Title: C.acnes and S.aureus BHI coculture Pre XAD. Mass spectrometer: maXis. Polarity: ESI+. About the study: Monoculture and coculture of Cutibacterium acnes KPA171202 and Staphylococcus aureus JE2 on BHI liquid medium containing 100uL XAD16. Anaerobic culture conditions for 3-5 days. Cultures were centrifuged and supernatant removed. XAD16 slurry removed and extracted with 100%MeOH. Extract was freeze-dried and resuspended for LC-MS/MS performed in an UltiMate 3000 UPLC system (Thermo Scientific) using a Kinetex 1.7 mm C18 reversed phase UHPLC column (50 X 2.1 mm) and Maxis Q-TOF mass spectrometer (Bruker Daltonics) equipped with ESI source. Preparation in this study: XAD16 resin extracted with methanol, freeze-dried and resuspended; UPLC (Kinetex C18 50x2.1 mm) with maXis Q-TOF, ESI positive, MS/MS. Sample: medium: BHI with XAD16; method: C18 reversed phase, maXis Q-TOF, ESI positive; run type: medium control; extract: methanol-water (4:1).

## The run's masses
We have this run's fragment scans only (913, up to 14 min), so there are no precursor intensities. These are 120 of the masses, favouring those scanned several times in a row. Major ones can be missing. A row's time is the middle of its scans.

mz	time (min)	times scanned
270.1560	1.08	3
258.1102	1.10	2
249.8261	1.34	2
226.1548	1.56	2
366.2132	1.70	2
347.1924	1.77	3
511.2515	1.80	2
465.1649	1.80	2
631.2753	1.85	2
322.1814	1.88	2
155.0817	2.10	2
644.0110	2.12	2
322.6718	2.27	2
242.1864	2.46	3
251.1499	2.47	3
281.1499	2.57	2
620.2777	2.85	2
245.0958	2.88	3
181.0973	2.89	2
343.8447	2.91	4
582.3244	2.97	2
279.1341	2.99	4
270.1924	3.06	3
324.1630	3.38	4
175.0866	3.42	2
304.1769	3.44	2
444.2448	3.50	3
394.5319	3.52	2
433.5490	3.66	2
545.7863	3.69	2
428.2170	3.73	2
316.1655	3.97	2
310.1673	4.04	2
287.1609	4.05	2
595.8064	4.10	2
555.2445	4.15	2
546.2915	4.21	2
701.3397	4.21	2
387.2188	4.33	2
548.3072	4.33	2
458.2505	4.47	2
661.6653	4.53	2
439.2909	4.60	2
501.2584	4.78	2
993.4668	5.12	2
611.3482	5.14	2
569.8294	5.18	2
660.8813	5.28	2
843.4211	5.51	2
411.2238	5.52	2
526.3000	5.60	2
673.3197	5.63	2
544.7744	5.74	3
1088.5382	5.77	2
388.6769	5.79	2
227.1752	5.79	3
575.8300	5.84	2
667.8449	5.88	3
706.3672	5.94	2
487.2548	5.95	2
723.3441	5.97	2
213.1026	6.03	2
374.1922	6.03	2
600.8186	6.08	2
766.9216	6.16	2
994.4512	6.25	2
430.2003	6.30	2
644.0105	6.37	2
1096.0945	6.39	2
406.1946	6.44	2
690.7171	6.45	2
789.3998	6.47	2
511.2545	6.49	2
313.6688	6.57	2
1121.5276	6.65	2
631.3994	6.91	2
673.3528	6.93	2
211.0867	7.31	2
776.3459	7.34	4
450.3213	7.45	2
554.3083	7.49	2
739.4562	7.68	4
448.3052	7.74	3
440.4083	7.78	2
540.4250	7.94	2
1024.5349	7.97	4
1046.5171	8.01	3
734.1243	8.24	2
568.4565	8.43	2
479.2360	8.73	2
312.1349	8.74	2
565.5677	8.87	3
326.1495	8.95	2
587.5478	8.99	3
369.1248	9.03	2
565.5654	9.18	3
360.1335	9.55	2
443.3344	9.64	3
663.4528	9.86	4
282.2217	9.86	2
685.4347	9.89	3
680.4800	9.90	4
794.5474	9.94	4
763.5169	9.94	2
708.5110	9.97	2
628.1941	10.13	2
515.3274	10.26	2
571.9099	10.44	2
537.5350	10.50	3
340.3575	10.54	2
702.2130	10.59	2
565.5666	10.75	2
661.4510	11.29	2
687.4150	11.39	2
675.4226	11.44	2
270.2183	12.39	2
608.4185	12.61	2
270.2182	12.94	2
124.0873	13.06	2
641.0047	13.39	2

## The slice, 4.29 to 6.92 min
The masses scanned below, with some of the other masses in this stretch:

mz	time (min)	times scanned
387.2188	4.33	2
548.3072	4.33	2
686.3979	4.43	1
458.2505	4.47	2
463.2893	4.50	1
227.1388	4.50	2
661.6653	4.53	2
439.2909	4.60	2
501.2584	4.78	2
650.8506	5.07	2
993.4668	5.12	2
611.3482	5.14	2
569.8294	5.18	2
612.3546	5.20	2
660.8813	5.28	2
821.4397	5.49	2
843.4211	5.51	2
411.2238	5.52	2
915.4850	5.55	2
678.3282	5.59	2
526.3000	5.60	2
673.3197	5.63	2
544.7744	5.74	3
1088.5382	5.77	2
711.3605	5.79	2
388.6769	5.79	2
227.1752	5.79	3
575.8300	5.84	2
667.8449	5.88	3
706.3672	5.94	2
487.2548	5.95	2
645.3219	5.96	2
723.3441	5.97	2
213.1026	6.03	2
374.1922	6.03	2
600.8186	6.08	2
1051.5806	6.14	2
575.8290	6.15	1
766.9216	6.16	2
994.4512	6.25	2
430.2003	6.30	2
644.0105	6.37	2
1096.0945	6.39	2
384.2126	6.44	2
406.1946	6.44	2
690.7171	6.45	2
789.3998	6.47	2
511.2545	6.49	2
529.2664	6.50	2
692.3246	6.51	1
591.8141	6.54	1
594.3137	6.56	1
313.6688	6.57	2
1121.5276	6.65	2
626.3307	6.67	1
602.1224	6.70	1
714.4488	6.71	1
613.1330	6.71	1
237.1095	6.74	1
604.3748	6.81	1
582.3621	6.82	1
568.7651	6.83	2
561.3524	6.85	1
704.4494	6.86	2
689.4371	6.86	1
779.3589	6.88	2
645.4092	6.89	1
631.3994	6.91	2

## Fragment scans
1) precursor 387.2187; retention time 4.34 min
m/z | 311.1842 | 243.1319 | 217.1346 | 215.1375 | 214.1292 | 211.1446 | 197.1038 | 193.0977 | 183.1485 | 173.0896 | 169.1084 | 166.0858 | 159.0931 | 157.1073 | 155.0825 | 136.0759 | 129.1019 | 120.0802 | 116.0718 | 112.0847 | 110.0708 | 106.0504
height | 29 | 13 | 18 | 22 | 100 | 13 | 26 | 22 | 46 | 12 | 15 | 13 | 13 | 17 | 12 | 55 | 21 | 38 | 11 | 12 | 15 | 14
By mass alone: 136.0759 C8H10NO+, 120.0802 C8H10N+, 110.0708 C5H8N3+, 106.0504 C3H8NO3+. No formula scored well. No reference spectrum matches.

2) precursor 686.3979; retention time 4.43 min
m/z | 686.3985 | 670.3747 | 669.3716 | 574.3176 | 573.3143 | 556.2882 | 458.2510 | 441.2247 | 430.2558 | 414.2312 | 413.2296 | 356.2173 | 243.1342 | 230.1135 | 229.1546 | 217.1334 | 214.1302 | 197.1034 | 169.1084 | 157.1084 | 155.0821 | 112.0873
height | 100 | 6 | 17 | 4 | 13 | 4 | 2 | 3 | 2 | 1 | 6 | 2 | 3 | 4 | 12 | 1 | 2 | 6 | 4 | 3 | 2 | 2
[M+H]+ of C33H51N9O7; a weak lead is CCC(C)C(NC(=O)C1CCCN1C(=O)C(Cc1ccccc1)NC(=O)C1CCCN1C(=O)CNC(=O)C(N)CCCNC(=N)N)C(=O)O or something close to it. Confidence 0.64. Likely class: Polypeptides.
Annotated peaks: 112.0873 C5H10N3+ | 155.0821 C7H11N2O2+ | 157.1084 C6H13N4O+ | 169.1084 C7H13N4O+ | 197.1034 C8H13N4O2+ | 214.1302 C8H16N5O2+ | 217.1334 C13H17N2O+ | 229.1546 C11H21N2O3+ | 556.2882 C27H38N7O6+ loss of C6H14N2O | 573.3143 C27H41N8O6+ loss of C6H11NO | 669.3716 C33H49N8O7+ loss of NH3 | 686.3985 precursor

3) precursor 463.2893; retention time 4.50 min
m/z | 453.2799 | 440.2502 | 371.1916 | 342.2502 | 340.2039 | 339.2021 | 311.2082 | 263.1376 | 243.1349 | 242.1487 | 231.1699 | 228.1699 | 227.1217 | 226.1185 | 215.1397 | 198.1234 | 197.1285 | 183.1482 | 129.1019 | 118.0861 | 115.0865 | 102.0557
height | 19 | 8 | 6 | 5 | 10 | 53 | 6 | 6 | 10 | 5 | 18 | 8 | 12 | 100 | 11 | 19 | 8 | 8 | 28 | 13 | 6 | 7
By mass alone: 118.0861 C5H12NO2+, 115.0865 C5H11N2O+, 102.0557 C4H8NO2+. No formula scored well. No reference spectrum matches.

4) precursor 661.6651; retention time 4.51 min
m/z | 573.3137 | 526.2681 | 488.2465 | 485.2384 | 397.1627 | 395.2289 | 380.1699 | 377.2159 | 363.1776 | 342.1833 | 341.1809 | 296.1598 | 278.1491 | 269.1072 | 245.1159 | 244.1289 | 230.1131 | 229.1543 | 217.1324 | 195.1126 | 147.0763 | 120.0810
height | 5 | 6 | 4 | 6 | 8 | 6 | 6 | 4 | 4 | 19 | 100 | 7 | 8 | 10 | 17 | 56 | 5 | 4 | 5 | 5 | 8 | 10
By mass alone: 147.0763 C5H11N2O3+, 120.0810 C8H10N+. No formula scored well. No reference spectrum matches.

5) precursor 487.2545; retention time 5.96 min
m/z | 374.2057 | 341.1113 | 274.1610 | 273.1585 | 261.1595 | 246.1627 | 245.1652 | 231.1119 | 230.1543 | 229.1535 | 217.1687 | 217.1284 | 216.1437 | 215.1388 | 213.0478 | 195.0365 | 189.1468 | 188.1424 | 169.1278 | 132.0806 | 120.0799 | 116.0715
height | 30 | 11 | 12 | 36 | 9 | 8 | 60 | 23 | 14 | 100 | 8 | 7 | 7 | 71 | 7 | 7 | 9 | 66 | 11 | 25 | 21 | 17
Ion C25H35N4O6+, likely [M+H]+ of C25H34N4O6; structure open. Confidence 0.76.
Annotated peaks: 116.0715 C5H10NO2+ | 120.0799 C8H10N+ | 132.0806 C9H10N+ | 188.1424 C13H18N+ | 215.1388 C10H19N2O3+ | 217.1284 C8H17N4O3+ | 217.1687 C14H21N2+ | 229.1535 C11H21N2O3+ | 231.1119 C13H15N2O2+ | 245.1652 C15H21N2O+ | 261.1595 C15H21N2O2+ | 273.1585 C16H21N2O2+ | 341.1113 C18H17N2O5+ loss of C7H18N2O | 374.2057 C20H28N3O4+ loss of C5H7NO2

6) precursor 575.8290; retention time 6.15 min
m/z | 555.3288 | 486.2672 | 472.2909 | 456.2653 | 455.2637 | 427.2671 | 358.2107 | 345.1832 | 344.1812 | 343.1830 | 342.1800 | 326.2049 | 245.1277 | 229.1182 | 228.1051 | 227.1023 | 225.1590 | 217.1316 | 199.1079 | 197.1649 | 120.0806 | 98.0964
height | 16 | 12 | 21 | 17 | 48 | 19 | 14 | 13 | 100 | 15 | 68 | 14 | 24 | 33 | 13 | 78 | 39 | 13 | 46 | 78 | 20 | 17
By mass alone: 120.0806 C8H10N+, 98.0964 C6H12N+. No formula scored well. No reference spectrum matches.

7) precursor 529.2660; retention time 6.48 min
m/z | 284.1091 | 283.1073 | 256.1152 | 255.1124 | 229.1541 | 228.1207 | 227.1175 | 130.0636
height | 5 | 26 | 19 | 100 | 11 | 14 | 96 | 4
Tentative composition C27H37N4O7+. Another ion of the same compound would help confirm this. Confidence 0.89.
Annotated peaks: 227.1175 C14H15N2O+ | 229.1541 C11H21N2O3+ | 255.1124 C15H15N2O2+ | 283.1073 C16H15N2O3+

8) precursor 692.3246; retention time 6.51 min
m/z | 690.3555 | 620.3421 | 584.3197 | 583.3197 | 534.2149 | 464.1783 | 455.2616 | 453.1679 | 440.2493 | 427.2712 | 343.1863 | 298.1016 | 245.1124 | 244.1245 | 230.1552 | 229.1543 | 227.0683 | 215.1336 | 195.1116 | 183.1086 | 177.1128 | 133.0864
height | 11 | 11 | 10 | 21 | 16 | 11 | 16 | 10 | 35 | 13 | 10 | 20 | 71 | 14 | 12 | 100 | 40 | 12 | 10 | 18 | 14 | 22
By mass alone: 133.0864 C6H13O3+. No formula scored well. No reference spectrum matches.

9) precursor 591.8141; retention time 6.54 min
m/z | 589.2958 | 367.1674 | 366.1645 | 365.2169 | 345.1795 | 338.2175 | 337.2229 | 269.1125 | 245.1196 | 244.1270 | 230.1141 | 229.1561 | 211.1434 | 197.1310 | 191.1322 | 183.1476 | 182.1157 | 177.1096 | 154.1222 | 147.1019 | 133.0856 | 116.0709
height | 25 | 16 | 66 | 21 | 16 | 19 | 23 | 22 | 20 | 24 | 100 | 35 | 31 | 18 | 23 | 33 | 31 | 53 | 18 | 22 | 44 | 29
By mass alone: 147.1019 C7H15O3+, 116.0709 C5H10NO2+. No formula scored well. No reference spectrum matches.

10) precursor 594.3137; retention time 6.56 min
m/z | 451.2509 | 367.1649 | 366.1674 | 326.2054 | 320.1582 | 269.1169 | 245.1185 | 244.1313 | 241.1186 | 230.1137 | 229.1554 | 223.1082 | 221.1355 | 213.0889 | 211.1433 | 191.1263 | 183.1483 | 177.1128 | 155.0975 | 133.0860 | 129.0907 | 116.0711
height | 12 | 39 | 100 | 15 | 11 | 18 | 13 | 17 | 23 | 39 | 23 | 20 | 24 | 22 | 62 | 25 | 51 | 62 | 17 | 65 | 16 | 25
Ion C28H44N5O9+, likely [M+H]+ of C28H43N5O9; structure open. Confidence 0.84.
Annotated peaks: 116.0711 C5H10NO2+ | 129.0907 C7H13O2+ | 133.0860 C6H13O3+ | 183.1483 C10H19N2O+ | 211.1433 C11H19N2O2+ | 213.0889 C12H11N3O+• | 223.1082 C11H15N2O3+ | 229.1554 C11H21N2O3+ | 230.1137 C9H16N3O4+ | 241.1186 C11H17N2O4+ | 245.1185 C15H17O3+ | 269.1169 C17H17O3+

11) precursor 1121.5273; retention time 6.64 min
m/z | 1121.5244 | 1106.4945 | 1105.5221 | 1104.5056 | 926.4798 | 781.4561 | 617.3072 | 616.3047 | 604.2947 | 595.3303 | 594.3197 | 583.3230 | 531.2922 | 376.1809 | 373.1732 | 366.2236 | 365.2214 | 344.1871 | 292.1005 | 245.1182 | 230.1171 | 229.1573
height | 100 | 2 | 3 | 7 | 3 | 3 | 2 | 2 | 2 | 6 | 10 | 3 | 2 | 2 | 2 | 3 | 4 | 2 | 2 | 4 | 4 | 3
Losses from the precursor: NH3 to 1104.5056. No formula scored well. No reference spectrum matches.

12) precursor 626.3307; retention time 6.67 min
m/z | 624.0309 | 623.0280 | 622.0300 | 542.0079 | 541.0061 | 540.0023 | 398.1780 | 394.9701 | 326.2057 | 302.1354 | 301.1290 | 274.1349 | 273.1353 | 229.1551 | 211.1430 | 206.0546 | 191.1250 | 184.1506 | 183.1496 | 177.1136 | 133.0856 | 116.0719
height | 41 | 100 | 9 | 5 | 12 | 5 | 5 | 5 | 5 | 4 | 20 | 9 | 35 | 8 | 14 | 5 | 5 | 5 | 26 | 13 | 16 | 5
Ion C31H44N7O7+, likely [M+H]+ of C31H43N7O7; structure open. Much of the strong signal is not assigned to this ion.

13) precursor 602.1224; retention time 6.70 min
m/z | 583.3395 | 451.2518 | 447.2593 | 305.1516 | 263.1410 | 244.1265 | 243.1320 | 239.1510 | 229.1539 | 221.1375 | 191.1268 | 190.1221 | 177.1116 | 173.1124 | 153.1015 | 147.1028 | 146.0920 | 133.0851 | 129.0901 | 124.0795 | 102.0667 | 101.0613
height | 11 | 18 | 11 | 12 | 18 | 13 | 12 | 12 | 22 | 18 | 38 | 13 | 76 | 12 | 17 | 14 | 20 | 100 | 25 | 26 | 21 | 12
By mass alone: 146.0920 C5H12N3O2+. No formula scored well. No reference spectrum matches.

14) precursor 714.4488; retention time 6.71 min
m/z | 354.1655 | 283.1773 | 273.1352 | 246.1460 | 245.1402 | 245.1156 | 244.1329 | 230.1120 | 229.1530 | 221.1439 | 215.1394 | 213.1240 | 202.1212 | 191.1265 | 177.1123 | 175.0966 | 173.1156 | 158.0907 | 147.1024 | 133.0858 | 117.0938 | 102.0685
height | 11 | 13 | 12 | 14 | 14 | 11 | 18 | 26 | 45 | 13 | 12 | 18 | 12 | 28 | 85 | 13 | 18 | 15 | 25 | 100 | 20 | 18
By mass alone: 147.1024 C7H15O3+. No formula scored well. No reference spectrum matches.

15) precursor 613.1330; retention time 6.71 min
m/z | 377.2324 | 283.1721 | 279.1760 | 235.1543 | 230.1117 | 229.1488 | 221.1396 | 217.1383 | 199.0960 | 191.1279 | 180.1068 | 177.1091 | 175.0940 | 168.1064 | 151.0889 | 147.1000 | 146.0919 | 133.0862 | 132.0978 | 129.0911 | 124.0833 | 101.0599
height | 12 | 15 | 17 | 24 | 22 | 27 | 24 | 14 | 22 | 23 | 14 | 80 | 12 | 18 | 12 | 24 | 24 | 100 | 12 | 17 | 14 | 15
By mass alone: 146.0919 C5H12N3O2+, 133.0862 C6H13O3+, 101.0599 C5H9O2+. No formula scored well. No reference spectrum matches.

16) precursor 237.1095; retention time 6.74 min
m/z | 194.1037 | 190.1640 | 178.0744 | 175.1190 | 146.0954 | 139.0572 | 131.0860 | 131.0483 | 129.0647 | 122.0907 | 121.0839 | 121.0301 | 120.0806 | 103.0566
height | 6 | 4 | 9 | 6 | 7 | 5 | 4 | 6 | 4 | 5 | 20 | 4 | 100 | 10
By mass alone: 120.0806 C8H10N+. No formula scored well. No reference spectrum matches.

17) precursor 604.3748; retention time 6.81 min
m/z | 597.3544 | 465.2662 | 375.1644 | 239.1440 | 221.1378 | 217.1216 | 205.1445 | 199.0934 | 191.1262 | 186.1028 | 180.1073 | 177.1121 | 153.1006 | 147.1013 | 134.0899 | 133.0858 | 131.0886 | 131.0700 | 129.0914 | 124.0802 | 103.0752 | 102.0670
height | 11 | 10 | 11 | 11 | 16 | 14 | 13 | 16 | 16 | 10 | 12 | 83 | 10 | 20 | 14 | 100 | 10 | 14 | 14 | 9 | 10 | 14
By mass alone: 129.0914 C7H13O2+. No formula scored well. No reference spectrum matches.

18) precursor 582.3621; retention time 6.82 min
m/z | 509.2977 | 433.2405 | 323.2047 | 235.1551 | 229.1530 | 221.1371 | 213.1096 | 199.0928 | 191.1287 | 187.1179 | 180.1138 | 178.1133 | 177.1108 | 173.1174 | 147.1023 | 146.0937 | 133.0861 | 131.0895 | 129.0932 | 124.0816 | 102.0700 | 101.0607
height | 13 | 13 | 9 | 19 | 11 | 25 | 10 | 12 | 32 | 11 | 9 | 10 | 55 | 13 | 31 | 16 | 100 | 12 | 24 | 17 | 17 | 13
By mass alone: 147.1023 C7H15O3+, 133.0861 C6H13O3+. No formula scored well. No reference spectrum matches.

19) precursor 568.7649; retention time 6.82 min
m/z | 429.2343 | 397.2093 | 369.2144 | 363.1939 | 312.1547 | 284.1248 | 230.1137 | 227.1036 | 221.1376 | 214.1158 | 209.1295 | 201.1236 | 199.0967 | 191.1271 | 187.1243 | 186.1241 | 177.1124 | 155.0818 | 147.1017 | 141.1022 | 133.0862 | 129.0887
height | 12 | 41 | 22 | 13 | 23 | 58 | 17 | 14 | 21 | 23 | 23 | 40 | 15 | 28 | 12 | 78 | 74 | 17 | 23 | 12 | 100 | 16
By mass alone: 147.1017 C7H15O3+, 133.0862 C6H13O3+. No formula scored well. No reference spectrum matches.

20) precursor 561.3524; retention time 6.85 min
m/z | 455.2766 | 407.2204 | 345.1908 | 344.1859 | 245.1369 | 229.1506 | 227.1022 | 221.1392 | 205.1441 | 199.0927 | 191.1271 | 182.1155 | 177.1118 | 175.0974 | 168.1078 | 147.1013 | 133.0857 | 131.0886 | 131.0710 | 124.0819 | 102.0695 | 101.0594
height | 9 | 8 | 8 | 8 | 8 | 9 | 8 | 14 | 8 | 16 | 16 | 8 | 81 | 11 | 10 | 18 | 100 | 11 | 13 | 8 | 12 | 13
By mass alone: 131.0710 C6H11O3+. No formula scored well. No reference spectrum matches.

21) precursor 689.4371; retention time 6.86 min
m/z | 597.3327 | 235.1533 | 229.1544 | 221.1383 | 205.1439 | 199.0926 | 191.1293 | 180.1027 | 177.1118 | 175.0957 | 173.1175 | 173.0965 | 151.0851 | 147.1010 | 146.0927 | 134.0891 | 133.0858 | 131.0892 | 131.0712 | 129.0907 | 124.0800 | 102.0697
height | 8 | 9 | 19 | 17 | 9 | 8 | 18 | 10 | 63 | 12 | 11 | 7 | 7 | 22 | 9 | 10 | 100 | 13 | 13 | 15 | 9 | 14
By mass alone: 173.1175 C9H17O3+, 131.0712 C6H11O3+. No formula scored well. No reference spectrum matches.

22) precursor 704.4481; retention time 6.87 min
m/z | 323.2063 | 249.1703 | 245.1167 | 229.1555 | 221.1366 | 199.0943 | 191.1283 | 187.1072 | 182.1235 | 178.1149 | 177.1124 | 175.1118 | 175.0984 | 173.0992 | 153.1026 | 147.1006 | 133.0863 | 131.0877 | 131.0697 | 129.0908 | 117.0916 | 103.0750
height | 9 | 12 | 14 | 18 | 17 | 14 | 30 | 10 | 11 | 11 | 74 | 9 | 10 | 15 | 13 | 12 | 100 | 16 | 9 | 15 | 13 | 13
By mass alone: 153.1026 C8H13N2O+, 133.0863 C6H13O3+, 117.0916 C6H13O2+. No formula scored well. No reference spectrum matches.

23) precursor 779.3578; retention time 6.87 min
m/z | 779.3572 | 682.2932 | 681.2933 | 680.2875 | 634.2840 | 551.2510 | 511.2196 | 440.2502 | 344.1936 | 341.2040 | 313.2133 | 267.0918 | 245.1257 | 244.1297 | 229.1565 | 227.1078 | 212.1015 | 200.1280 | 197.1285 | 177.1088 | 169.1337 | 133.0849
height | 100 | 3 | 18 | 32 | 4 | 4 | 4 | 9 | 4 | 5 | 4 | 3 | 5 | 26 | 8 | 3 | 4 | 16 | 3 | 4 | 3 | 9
Tentative composition C37H52N6NaO11+. Another ion of the same compound would help confirm this. Confidence 0.73.
Annotated peaks: 169.1337 C9H17N2O+ | 197.1285 C10H17N2O2+ | 200.1280 C10H18NO3+ | 227.1078 C15H15O2+ | 229.1565 C14H22NaO+ | 680.2875 C32H43N5NaO10+ loss of C5H9NO | 779.3572 precursor

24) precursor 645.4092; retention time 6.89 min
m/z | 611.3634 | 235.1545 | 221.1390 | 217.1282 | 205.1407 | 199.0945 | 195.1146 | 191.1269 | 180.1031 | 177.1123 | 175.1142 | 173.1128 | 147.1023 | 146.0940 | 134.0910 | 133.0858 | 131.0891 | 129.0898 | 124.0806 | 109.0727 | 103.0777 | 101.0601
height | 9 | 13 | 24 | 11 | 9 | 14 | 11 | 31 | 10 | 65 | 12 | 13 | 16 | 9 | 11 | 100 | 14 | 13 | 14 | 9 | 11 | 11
By mass alone: 147.1023 C7H15O3+, 101.0601 C5H9O2+. No formula scored well. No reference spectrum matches.

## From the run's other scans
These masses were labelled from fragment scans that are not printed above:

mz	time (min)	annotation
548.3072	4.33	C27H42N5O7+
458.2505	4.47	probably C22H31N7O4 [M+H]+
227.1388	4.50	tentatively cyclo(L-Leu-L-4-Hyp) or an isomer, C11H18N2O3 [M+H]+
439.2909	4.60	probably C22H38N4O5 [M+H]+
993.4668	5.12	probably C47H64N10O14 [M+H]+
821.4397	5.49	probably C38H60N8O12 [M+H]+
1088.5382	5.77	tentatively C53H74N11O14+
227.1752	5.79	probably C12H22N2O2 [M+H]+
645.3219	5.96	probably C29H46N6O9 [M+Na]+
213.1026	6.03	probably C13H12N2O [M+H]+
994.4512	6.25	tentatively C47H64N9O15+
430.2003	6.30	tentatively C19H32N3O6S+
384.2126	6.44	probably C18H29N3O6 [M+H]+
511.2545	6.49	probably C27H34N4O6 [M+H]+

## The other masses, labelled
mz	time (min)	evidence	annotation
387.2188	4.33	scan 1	unassigned
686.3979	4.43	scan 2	tentatively CCC(C)C(NC(=O)C1CCCN1C(=O)C(Cc1ccccc1)NC(=O)C1CCCN1C(=O)CNC(=O)C(N)CCCNC(=N)N)C(=O)O or an isomer, C33H51N9O7 [M+H]+
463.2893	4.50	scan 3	unassigned
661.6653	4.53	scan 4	unassigned
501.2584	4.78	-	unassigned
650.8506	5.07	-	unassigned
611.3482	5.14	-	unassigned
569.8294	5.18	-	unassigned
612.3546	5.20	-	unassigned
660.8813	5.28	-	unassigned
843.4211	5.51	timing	probably [M+Na]+ of the molecule that gives 821.4397 (C38H60N8O12)
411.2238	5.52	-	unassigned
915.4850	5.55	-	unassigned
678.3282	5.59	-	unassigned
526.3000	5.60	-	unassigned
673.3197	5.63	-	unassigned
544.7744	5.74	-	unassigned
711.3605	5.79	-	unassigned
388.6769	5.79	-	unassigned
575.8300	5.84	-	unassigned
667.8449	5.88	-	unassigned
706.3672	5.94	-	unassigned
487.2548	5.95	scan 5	probably C25H34N4O6 [M+H]+
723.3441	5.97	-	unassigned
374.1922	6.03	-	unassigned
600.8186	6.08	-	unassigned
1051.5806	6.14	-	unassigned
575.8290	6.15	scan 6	unassigned
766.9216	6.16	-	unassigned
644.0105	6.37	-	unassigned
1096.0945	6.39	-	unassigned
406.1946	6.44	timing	probably [M+Na]+ of the molecule that gives 384.2126 (C18H29N3O6)
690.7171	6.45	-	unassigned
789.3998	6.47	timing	probably [2M+Na]+ of the molecule that gives 384.2126 (C18H29N3O6)
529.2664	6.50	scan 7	tentatively C27H37N4O7+
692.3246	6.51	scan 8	unassigned
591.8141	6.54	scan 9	unassigned
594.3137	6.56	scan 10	probably C28H43N5O9 [M+H]+
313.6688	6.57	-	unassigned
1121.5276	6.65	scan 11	unassigned
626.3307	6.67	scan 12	probably C31H43N7O7 [M+H]+ (the spectrum may be mixed)
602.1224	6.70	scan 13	unassigned
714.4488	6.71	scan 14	unassigned
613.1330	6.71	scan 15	unassigned
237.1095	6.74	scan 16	unassigned
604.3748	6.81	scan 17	unassigned
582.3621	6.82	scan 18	unassigned
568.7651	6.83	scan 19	unassigned
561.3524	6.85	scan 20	unassigned
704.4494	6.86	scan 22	unassigned
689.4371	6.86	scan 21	unassigned
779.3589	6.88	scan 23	tentatively C37H52N6NaO11+
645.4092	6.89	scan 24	unassigned
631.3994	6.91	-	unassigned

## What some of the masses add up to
- At 5.49 min, 2 masses probably come from one molecule, C38H60N8O12: 821.4397 [M+H]+ and 843.4211 [M+Na]+.
- At 6.44 min, 3 masses probably come from one molecule, C18H29N3O6: 384.2126 [M+H]+, 406.1946 [M+Na]+ and 789.3998 [2M+Na]+.